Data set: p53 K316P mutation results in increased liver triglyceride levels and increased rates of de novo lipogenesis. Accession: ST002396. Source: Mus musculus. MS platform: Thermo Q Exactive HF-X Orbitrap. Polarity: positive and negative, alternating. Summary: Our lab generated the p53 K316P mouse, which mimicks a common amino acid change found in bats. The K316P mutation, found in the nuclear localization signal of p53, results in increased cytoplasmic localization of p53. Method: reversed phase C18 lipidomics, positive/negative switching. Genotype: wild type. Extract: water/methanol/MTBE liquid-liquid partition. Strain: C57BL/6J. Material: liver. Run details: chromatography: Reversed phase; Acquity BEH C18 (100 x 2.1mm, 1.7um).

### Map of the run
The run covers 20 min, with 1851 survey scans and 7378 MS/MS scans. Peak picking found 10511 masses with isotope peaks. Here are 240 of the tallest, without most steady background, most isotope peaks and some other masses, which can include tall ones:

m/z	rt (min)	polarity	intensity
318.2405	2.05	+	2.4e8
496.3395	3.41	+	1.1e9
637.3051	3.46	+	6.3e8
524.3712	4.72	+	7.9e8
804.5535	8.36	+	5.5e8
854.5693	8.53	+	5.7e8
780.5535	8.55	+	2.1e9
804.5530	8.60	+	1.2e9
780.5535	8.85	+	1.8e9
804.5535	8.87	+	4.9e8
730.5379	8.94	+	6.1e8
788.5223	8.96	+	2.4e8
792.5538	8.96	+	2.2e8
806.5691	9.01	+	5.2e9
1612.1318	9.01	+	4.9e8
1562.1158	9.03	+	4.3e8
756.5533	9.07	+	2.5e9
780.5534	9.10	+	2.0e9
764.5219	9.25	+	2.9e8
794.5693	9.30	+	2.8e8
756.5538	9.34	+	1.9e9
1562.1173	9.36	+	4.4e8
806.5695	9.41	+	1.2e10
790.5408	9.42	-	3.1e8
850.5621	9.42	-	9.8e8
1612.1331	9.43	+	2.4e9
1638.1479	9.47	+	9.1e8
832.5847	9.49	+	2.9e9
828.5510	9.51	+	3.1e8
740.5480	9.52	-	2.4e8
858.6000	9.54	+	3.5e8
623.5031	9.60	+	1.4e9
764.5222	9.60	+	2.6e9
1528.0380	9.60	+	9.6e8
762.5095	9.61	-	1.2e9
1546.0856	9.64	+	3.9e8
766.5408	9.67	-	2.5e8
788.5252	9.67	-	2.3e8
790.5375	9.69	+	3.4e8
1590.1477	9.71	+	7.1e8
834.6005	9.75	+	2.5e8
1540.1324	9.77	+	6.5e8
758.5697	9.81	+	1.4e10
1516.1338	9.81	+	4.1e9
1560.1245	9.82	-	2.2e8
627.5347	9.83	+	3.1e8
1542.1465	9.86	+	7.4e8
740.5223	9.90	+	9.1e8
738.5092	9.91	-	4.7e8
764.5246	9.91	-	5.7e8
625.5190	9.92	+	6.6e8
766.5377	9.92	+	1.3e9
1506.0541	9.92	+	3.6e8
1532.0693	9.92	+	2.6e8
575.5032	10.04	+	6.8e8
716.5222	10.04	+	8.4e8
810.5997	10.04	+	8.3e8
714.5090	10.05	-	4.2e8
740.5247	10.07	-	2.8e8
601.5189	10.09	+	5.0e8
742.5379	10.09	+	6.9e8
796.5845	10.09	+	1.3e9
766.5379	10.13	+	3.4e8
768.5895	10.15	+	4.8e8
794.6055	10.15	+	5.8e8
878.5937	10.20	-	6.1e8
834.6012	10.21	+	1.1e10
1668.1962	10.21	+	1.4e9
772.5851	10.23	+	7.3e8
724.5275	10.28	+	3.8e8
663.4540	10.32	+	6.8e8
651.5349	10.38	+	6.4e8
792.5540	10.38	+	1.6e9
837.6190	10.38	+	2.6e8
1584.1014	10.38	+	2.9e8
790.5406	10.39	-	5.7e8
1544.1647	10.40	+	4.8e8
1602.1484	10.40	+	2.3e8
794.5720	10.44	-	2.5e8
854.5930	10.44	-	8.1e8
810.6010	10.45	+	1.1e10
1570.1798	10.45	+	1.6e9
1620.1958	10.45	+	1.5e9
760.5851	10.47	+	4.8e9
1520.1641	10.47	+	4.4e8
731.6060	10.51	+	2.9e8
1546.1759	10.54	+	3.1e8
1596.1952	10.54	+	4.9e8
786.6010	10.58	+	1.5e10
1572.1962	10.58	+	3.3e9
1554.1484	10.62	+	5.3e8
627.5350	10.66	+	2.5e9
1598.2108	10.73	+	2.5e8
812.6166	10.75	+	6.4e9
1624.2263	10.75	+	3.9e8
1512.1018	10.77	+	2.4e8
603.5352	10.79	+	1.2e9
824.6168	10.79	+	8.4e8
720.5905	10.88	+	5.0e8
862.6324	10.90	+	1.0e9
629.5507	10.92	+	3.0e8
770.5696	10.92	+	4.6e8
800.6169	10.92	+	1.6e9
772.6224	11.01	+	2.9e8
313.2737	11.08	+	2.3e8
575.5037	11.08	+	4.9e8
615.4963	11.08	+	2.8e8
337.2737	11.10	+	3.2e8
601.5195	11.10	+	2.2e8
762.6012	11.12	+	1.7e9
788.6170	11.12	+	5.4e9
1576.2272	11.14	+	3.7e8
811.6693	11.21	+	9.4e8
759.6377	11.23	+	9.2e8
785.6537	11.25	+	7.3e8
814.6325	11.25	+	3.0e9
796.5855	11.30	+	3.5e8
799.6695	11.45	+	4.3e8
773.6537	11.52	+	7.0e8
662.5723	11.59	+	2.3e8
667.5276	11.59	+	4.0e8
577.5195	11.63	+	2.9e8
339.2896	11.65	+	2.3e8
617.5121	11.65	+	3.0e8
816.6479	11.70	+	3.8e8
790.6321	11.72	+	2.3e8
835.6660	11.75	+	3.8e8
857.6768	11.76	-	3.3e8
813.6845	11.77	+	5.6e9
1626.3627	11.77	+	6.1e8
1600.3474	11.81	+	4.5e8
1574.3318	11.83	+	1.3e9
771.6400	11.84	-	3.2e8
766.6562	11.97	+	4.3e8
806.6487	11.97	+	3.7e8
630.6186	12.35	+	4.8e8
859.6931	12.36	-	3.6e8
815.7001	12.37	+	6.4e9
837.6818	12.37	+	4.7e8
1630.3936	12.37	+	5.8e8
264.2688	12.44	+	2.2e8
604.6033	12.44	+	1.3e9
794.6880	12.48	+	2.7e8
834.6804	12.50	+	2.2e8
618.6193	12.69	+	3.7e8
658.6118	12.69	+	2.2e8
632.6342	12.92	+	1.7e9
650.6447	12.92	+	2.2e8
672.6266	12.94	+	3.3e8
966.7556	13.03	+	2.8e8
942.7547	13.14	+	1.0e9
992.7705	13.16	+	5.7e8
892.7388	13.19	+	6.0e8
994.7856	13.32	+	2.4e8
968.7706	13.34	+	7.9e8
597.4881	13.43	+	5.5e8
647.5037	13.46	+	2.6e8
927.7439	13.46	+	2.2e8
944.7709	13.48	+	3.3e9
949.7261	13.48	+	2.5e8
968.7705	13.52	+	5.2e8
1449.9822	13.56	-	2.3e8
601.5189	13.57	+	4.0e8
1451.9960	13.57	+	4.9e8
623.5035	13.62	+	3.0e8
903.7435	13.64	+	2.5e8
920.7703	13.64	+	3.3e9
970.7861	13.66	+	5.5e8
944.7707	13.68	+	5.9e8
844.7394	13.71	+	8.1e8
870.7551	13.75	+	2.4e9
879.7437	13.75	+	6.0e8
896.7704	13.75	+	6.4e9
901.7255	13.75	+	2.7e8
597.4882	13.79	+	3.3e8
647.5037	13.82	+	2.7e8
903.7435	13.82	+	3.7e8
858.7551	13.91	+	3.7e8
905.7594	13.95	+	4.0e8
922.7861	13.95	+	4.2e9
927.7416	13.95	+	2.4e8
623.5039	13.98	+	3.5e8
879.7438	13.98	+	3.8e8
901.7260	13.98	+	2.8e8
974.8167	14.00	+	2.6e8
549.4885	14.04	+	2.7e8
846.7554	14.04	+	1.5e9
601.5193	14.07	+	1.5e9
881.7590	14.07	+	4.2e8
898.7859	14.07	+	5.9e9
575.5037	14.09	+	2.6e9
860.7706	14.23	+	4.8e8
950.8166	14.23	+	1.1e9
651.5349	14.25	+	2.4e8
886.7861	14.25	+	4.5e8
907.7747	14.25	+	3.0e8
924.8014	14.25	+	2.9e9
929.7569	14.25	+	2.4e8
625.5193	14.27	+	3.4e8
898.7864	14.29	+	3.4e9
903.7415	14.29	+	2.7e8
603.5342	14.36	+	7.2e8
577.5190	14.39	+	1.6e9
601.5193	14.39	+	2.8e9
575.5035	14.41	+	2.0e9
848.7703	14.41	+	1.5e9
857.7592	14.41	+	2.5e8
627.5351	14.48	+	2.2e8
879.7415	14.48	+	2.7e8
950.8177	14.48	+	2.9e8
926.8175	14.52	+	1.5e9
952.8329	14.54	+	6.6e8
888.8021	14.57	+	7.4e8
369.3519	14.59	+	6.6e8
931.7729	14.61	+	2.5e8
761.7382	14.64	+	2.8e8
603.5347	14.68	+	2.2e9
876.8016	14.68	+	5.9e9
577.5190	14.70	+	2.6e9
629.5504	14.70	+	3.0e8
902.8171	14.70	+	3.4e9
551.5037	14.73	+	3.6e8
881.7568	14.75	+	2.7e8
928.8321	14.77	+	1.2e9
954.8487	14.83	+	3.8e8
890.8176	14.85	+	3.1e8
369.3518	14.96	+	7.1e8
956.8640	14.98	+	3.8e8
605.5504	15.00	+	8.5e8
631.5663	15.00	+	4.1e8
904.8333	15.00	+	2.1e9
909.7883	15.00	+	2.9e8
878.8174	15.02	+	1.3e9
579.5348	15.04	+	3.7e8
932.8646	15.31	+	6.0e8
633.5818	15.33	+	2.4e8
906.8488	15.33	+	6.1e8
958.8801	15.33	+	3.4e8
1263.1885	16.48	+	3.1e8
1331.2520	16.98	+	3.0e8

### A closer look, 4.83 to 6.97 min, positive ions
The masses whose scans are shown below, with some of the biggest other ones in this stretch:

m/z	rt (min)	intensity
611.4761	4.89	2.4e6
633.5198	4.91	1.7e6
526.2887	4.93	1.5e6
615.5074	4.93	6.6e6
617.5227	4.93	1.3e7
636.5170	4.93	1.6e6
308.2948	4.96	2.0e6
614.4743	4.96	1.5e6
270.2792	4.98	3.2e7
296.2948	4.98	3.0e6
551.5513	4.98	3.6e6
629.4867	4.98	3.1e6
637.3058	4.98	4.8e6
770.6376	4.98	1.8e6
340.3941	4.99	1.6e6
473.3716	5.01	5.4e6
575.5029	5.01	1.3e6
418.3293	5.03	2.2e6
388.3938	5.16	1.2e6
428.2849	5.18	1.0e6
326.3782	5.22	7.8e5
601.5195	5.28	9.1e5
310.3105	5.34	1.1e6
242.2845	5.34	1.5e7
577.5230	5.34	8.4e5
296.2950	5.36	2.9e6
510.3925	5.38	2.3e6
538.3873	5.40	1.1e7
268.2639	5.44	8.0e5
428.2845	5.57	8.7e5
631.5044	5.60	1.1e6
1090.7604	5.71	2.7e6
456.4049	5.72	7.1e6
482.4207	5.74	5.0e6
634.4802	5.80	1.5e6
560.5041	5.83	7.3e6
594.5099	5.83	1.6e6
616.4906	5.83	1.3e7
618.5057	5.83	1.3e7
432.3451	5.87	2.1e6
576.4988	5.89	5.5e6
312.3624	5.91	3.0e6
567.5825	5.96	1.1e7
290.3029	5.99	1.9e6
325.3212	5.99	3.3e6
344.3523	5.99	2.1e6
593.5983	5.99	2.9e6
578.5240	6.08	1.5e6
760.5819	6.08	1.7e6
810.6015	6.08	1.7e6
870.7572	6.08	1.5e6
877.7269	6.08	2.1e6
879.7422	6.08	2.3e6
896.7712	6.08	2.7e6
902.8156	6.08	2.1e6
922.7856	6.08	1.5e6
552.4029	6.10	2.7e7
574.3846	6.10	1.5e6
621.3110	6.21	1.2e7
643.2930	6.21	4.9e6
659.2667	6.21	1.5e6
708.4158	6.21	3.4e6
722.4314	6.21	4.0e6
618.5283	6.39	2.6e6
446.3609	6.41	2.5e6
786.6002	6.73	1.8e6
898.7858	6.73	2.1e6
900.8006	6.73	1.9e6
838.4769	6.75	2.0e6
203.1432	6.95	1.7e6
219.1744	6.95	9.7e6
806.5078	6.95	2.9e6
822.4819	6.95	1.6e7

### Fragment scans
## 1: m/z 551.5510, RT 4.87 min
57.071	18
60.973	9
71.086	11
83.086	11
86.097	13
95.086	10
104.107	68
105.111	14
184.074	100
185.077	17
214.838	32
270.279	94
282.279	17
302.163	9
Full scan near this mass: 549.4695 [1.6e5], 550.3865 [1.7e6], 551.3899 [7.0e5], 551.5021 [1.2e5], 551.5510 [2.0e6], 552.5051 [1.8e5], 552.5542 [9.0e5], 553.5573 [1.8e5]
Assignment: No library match. Formula: undetermined. Small ions: 104.107 C5H14NO+, 86.097 C5H12N+, 83.086 C6H11+, 71.086 C5H11+, 57.071 C4H9+. Commonly read as 104.107 (choline), though other structures fit.

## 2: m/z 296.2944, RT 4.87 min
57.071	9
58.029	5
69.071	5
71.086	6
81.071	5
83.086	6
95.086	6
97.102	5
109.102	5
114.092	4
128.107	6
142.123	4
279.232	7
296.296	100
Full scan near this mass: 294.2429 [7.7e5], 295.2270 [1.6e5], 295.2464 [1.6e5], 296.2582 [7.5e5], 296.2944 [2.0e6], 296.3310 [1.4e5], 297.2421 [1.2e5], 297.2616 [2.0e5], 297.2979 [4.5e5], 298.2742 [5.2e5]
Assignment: Tentatively the lipid FA 19:1 amide (C19H37NO, [M+H]+). Estimated probability 0.56.

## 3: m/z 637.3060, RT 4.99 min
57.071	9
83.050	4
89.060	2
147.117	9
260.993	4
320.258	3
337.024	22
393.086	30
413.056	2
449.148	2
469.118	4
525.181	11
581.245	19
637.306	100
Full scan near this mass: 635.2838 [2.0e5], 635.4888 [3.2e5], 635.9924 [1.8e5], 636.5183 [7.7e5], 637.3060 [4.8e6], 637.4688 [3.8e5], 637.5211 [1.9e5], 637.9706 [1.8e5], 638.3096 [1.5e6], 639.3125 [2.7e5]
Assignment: Tentatively CC(C)(C)c1ccc(OP2(=O)OCC3(CO2)COP(=O)(Oc2ccc(C(C)(C)C)cc2C(C)(C)C)OC3)c(C(C)(C)C)c1 (C33H50O8P2, [M+H]+). Estimated probability 0.63.
Possible structures for C33H50O8P2 [M+H]+ (probability):
- CC(C)(C)c1ccc(OP2(=O)OCC3(CO2)COP(=O)(Oc2ccc(C(C)(C)C)cc2C(C)(C)C)OC3)c(C(C)(C)C)c1: 0.63
- other: 0.37

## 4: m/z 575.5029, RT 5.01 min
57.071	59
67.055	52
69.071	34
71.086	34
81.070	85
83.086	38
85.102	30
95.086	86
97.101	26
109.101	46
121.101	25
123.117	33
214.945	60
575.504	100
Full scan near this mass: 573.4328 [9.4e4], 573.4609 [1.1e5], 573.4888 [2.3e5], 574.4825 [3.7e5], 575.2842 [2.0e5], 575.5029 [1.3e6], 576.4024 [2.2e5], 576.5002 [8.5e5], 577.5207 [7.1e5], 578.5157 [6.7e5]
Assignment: Ion C37H67O4+, likely [M+H-H2O]+ of C37H68O5; structure open. Estimated probability 0.93. Likely class: Glycerolipids.

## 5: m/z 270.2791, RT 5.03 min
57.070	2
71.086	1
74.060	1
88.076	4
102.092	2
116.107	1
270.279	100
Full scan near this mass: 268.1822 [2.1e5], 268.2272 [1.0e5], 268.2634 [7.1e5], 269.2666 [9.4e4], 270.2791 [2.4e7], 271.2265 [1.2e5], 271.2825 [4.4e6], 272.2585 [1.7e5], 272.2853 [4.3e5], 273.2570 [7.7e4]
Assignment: Composition C17H36NO+; not identified further. Estimated probability 1.00. Likely class: Fatty Acyls.

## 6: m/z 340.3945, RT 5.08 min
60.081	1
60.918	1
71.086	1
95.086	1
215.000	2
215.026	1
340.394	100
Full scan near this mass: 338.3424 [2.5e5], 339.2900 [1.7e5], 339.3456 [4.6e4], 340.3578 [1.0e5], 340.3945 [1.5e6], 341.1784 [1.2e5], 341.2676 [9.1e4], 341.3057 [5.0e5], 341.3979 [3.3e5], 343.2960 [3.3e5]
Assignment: Tentative composition C23H50N+. A better scan would help confirm this.

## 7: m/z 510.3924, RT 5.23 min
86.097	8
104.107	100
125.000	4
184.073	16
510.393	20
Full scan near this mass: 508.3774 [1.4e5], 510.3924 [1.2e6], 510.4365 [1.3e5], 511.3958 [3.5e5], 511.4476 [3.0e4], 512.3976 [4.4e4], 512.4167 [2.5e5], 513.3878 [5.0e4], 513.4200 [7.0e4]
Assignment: [M+H]+ of LPC O-18:0, C26H56NO6P; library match, given at the level the spectrum supports. Compound class: ether lysophosphatidylcholine.

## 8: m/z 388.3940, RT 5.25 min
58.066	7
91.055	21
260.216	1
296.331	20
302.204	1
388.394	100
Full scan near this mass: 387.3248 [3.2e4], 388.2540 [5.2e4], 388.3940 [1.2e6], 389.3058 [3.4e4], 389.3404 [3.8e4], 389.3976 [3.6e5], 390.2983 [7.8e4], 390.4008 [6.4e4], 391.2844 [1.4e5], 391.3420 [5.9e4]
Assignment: Composition C27H50N+; not identified further. Estimated probability 1.00. Likely class: Benzene and substituted derivatives.

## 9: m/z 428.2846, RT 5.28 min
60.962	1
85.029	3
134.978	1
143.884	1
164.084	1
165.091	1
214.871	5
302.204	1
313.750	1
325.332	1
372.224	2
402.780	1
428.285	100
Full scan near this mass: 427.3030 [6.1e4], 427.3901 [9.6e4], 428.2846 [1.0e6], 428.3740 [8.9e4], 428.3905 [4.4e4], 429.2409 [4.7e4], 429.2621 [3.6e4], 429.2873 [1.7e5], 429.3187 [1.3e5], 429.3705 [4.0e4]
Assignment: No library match. Formula: undetermined. Neutral losses: C4H8 to 372.224. Small ions: 85.029 C4H5O2+.

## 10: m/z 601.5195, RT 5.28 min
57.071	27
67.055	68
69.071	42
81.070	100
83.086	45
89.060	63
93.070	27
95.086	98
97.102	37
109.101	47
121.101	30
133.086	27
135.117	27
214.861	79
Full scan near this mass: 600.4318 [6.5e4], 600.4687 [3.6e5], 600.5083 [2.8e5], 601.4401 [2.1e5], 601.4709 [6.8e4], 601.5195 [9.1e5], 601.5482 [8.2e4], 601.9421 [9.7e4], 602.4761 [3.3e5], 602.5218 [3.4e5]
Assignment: Ion C39H69O4+, likely [M+H-H2O]+ of C39H70O5; structure open. Estimated probability 0.88. Likely class: Glycerolipids.

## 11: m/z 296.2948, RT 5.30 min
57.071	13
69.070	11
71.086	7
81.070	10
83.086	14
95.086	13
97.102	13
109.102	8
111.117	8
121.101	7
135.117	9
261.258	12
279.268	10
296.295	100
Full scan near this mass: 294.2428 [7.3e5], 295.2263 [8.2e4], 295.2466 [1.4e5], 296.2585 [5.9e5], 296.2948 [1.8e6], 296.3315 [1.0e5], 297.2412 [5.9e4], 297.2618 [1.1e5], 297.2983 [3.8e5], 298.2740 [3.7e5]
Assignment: Level 3: related to FA 22:1 amide, with -C3H6 (-42.0470 Da). 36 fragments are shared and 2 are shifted. That gives C19H37NO ([M+H]+). Suggests C3H6 fewer (shorter chain).

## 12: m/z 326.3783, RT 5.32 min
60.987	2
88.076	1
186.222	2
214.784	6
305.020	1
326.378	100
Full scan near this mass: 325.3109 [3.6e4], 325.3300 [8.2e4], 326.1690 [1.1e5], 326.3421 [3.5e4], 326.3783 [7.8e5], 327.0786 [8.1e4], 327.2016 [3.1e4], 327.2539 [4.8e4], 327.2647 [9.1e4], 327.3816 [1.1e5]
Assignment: Tentative composition C22H48N+.

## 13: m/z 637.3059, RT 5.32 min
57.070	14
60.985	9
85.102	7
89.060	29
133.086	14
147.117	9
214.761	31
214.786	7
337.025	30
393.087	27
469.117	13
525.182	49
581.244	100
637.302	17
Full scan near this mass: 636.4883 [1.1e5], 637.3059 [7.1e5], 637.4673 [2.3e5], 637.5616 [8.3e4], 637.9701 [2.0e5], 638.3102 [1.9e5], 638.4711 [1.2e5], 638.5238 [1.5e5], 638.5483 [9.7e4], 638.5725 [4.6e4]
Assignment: Tentatively CC(C)(C)c1ccc(OP2(=O)OCC3(CO2)COP(=O)(Oc2ccc(C(C)(C)C)cc2C(C)(C)C)OC3)c(C(C)(C)C)c1 (C33H50O8P2, [M+H]+). A better scan would help confirm this. Estimated probability 0.60.
Possible structures for C33H50O8P2 [M+H]+ (probability):
- CC(C)(C)c1ccc(OP2(=O)OCC3(CO2)COP(=O)(Oc2ccc(C(C)(C)C)cc2C(C)(C)C)OC3)c(C(C)(C)C)c1: 0.60
- other: 0.40

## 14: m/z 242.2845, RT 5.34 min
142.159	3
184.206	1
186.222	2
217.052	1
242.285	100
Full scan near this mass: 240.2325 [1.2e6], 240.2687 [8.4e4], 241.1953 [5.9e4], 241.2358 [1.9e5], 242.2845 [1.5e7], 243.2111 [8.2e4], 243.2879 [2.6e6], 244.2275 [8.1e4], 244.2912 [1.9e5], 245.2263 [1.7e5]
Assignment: Likely Tetrabutylammonium, CCCC[N+](CCCC)(CCCC)CCCC or a close isomer (C16H36N, [M]+). Estimated probability 0.88.
Possible structures for C16H36N [M]+ (probability):
- Tetrabutylammonium, CCCC[N+](CCCC)(CCCC)CCCC: 0.48
- other: 0.52

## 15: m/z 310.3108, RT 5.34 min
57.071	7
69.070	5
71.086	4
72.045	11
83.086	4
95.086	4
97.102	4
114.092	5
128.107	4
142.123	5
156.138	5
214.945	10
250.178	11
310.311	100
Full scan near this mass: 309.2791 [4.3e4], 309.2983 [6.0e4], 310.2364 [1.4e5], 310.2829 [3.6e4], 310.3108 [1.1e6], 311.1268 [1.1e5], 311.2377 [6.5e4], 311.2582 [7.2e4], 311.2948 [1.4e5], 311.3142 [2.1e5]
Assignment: Tentatively the lipid FA 20:1 amide (C20H39NO, [M+H]+). Estimated probability 0.55.

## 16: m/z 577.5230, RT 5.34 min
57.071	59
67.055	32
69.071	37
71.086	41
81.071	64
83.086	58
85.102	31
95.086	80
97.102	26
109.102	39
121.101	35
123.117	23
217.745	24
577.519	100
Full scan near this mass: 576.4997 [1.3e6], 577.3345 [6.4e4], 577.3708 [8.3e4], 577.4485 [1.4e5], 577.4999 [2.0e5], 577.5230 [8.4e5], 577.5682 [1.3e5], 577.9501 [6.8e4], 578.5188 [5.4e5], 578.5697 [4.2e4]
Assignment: Tentative composition C37H69O4+.

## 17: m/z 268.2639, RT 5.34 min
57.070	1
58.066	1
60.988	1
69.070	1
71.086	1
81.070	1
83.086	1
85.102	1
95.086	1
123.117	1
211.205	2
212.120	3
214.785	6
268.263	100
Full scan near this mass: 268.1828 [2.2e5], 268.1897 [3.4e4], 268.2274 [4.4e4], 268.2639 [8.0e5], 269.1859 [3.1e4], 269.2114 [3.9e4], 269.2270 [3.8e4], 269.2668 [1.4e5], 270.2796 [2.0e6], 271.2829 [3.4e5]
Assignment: Tentative composition C17H34NO+.

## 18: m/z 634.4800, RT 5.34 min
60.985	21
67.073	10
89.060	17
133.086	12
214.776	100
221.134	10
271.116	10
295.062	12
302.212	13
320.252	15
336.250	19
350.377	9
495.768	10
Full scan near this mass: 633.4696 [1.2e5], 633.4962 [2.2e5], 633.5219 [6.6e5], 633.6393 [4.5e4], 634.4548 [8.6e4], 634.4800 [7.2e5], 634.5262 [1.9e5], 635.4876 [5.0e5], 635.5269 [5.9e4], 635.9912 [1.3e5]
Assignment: Tentative composition C34H69NO7P+. The call may need more than this one scan.

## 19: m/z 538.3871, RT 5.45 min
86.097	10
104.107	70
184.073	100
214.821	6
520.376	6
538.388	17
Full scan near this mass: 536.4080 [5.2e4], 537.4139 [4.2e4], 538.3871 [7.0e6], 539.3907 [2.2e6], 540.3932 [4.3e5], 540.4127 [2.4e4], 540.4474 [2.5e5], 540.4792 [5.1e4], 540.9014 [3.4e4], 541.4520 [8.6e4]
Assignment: [M+H]+ of LPC 19:0, C27H56NO7P (rule-based lipid annotation).

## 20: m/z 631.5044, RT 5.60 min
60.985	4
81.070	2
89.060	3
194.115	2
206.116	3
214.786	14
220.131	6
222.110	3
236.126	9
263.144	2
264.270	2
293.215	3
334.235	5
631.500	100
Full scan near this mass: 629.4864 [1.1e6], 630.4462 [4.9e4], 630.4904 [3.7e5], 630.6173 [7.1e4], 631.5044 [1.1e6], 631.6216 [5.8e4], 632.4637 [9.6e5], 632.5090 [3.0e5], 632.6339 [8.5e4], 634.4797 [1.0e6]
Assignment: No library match. Formula: undetermined. Small ions: 89.060 C4H9O2+, 81.070 C6H9+. Commonly read as 89.060 (polyethylene glycol unit), though other structures fit.

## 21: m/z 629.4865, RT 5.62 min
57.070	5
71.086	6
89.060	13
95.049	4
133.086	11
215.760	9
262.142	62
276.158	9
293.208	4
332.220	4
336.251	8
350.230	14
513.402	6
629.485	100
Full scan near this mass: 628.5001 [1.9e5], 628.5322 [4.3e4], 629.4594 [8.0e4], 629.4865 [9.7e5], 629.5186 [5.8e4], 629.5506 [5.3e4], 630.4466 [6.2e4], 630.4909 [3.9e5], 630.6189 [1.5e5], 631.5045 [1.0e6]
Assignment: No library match. Formula: undetermined. Small ions: 133.086 C6H13O3+, 89.060 C4H9O2+, 71.086 C5H11+, 57.070 C4H9+. Commonly read as 133.086 (polyethylene glycol unit), 89.060 (polyethylene glycol unit), though other structures fit.

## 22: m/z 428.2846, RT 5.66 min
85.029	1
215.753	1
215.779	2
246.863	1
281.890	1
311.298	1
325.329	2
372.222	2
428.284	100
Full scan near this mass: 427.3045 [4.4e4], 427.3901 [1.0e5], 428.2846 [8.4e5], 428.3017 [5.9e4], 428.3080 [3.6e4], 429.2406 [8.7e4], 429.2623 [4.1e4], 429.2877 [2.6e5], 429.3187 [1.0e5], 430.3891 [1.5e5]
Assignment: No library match. Formula: undetermined. Neutral losses: C4H8 to 372.222. Small ions: 85.029 C4H5O2+.

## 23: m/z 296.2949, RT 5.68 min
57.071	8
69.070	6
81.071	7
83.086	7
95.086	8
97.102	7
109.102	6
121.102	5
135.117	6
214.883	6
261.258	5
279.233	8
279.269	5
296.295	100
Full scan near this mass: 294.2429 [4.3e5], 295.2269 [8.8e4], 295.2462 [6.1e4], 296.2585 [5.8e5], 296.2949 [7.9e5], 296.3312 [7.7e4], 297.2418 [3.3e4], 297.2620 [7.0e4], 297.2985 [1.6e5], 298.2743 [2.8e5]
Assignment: Composition C19H38NO+; not identified further. Estimated probability 1.00.

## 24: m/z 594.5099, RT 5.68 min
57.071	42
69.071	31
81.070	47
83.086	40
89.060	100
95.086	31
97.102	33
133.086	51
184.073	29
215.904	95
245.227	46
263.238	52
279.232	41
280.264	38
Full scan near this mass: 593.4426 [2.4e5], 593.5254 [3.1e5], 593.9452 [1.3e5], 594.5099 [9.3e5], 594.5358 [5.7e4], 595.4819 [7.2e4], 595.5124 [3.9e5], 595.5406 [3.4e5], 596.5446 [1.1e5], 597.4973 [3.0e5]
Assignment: Tentative composition C36H68NO5+. This ion alone may not settle the call. Estimated probability 0.65.

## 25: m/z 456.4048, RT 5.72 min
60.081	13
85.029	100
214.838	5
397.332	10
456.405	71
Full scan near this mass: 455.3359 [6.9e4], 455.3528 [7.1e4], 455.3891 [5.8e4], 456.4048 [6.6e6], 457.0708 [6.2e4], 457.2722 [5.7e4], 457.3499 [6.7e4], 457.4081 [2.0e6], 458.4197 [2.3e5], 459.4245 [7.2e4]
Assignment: acylcarnitine; CAR 20:0; C27H53NO4; [M+H]+.

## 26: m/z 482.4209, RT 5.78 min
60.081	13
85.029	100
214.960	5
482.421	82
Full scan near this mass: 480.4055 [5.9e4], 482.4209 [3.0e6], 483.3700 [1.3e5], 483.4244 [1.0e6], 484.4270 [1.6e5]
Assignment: acylcarnitine; CAR 22:1; C29H55NO4; [M+H]+.

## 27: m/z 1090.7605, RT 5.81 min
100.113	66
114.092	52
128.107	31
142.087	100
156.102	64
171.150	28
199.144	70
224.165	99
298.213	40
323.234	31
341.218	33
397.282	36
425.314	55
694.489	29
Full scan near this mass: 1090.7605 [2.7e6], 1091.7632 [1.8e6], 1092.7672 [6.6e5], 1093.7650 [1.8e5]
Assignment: Ion C55H100N11O11+, likely [M+H]+ of C55H99N11O11; structure open. Estimated probability 0.78.
Possible structures for C55H99N11O11 [M+H]+ (probability):
- CCC1NC(=O)CN(C)C(=O)C(C(C)C)N(C)C(=O)C(CC(C)C)N(C)C(=O)C(CC(C)C)N(C)C(=O)C(C)NC(=O)C(C)NC(=O)C(CC(C)C)N(C)C(=O)C(C(C)C)NC(=O)C(CC(C)C)N(C)C(=O)CN(C)C1=O: 0.17
- other: 0.83

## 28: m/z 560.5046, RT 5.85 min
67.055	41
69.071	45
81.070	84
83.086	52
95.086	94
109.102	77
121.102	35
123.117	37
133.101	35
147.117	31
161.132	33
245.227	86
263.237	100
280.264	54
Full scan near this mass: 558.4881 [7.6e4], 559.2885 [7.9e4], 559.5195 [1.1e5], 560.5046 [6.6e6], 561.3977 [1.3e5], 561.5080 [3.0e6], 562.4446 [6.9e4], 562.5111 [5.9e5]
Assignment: Composition C36H66NO3+; not identified further. Estimated probability 0.94.

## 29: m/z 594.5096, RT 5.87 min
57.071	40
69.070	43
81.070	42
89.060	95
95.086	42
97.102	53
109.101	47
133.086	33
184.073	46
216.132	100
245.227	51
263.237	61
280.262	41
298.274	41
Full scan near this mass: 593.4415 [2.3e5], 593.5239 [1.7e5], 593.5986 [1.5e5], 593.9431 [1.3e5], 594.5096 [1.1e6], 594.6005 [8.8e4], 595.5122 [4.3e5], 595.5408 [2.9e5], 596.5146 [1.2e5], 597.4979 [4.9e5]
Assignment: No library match. Formula: undetermined. Small ions: 109.101 C8H13+, 97.102 C7H13+, 95.086 C7H11+, 89.060 C4H9O2+, 69.070 C5H9+. Commonly read as 89.060 (polyethylene glycol unit), though other structures fit.

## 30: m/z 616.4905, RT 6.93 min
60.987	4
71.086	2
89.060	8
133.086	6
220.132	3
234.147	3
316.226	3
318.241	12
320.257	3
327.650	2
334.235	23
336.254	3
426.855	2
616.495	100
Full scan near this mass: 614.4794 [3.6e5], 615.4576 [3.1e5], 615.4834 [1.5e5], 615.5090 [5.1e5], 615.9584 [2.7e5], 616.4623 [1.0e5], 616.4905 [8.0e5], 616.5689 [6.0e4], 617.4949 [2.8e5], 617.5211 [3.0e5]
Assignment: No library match. Formula: undetermined. Small ions: 89.060 C4H9O2+, 71.086 C5H11+. Commonly read as 89.060 (polyethylene glycol unit), though other structures fit.

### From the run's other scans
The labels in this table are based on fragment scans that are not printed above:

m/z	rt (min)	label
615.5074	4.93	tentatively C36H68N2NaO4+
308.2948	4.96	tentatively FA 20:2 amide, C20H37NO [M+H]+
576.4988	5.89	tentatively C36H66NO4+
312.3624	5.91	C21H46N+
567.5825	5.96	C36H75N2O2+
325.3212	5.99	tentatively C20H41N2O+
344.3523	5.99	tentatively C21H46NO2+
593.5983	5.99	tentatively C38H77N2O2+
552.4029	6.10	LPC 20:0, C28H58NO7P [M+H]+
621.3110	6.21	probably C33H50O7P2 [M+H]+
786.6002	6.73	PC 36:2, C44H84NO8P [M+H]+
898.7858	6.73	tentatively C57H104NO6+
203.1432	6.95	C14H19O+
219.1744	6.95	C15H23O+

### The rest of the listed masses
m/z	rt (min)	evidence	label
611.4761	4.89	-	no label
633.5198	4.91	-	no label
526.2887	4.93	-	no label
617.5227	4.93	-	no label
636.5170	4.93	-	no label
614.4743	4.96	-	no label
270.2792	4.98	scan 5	C17H36NO+
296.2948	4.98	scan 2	tentatively FA 19:1 amide, C19H37NO [M+H]+, usually a lab contaminant
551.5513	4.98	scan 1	no label
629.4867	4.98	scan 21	no label
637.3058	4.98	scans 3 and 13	tentatively CC(C)(C)c1ccc(OP2(=O)OCC3(CO2)COP(=O)(Oc2ccc(C(C)(C)C)cc2C(C)(C)C)OC3)c(C(C)(C)C)c1, C33H50O8P2 [M+H]+, usually a lab contaminant
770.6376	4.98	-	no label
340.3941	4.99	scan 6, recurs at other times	tentatively C23H50N+ (perhaps background, or a peak's tail)
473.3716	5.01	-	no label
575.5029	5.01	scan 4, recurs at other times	probably C37H68O5 [M+H-H2O]+ (perhaps background, or a peak's tail)
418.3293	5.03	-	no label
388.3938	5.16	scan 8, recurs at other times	C27H50N+ (perhaps background, or a peak's tail)
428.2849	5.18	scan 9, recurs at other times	no label (perhaps background, or a peak's tail)
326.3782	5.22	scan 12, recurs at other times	tentatively C22H48N+ (perhaps background, or a peak's tail)
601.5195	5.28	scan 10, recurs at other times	probably C39H70O5 [M+H-H2O]+ (perhaps background, or a peak's tail)
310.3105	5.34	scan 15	tentatively FA 20:1 amide, C20H39NO [M+H]+
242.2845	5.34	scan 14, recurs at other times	likely Tetrabutylammonium or an isomer, C16H36N [M]+, usually a lab contaminant (perhaps background, or a peak's tail)
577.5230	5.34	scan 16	tentatively C37H69O4+
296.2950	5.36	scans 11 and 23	probably C19H37NO [M+H]+
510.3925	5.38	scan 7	putatively LPC O-18:0, C26H56NO6P [M+H]+
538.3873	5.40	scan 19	LPC 19:0, C27H56NO7P [M+H]+
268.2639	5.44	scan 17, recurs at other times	tentatively C17H34NO+ (perhaps background, or a peak's tail)
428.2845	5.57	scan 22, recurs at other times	no label (perhaps background, or a peak's tail)
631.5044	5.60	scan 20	no label
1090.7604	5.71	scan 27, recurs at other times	probably C55H99N11O11 [M+H]+ (perhaps background, or a peak's tail)
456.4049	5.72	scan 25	CAR 20:0, C27H53NO4 [M+H]+
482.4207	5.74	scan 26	CAR 22:1, C29H55NO4 [M+H]+
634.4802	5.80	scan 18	tentatively C34H69NO7P+
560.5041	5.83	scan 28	C36H66NO3+
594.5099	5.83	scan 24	tentatively C36H68NO5+
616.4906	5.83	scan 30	no label
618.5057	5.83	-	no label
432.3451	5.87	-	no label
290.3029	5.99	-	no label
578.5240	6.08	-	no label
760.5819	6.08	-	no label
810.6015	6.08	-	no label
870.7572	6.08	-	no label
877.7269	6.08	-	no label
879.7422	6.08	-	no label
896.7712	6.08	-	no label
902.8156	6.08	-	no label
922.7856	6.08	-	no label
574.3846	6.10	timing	probably [M+Na]+ of the molecule that gives 552.4029 (LPC 20:0)
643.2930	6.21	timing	probably [M+Na]+ of the molecule that gives 621.3110 (C33H50O7P2)
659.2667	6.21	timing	probably [M+K]+ of the molecule that gives 621.3110 (C33H50O7P2)
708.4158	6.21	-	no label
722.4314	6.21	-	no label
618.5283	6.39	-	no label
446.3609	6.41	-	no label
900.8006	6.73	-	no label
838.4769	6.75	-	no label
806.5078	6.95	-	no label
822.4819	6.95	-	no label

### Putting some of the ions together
- At 6.10 min, 2 masses probably come from one molecule, LPC 20:0 (C28H58NO7P): 552.4029 [M+H]+ and 574.3846 [M+Na]+.
- At 6.21 min, 3 masses probably come from one molecule, C33H50O7P2: 621.3110 [M+H]+, 643.2930 [M+Na]+ and 659.2667 [M+K]+.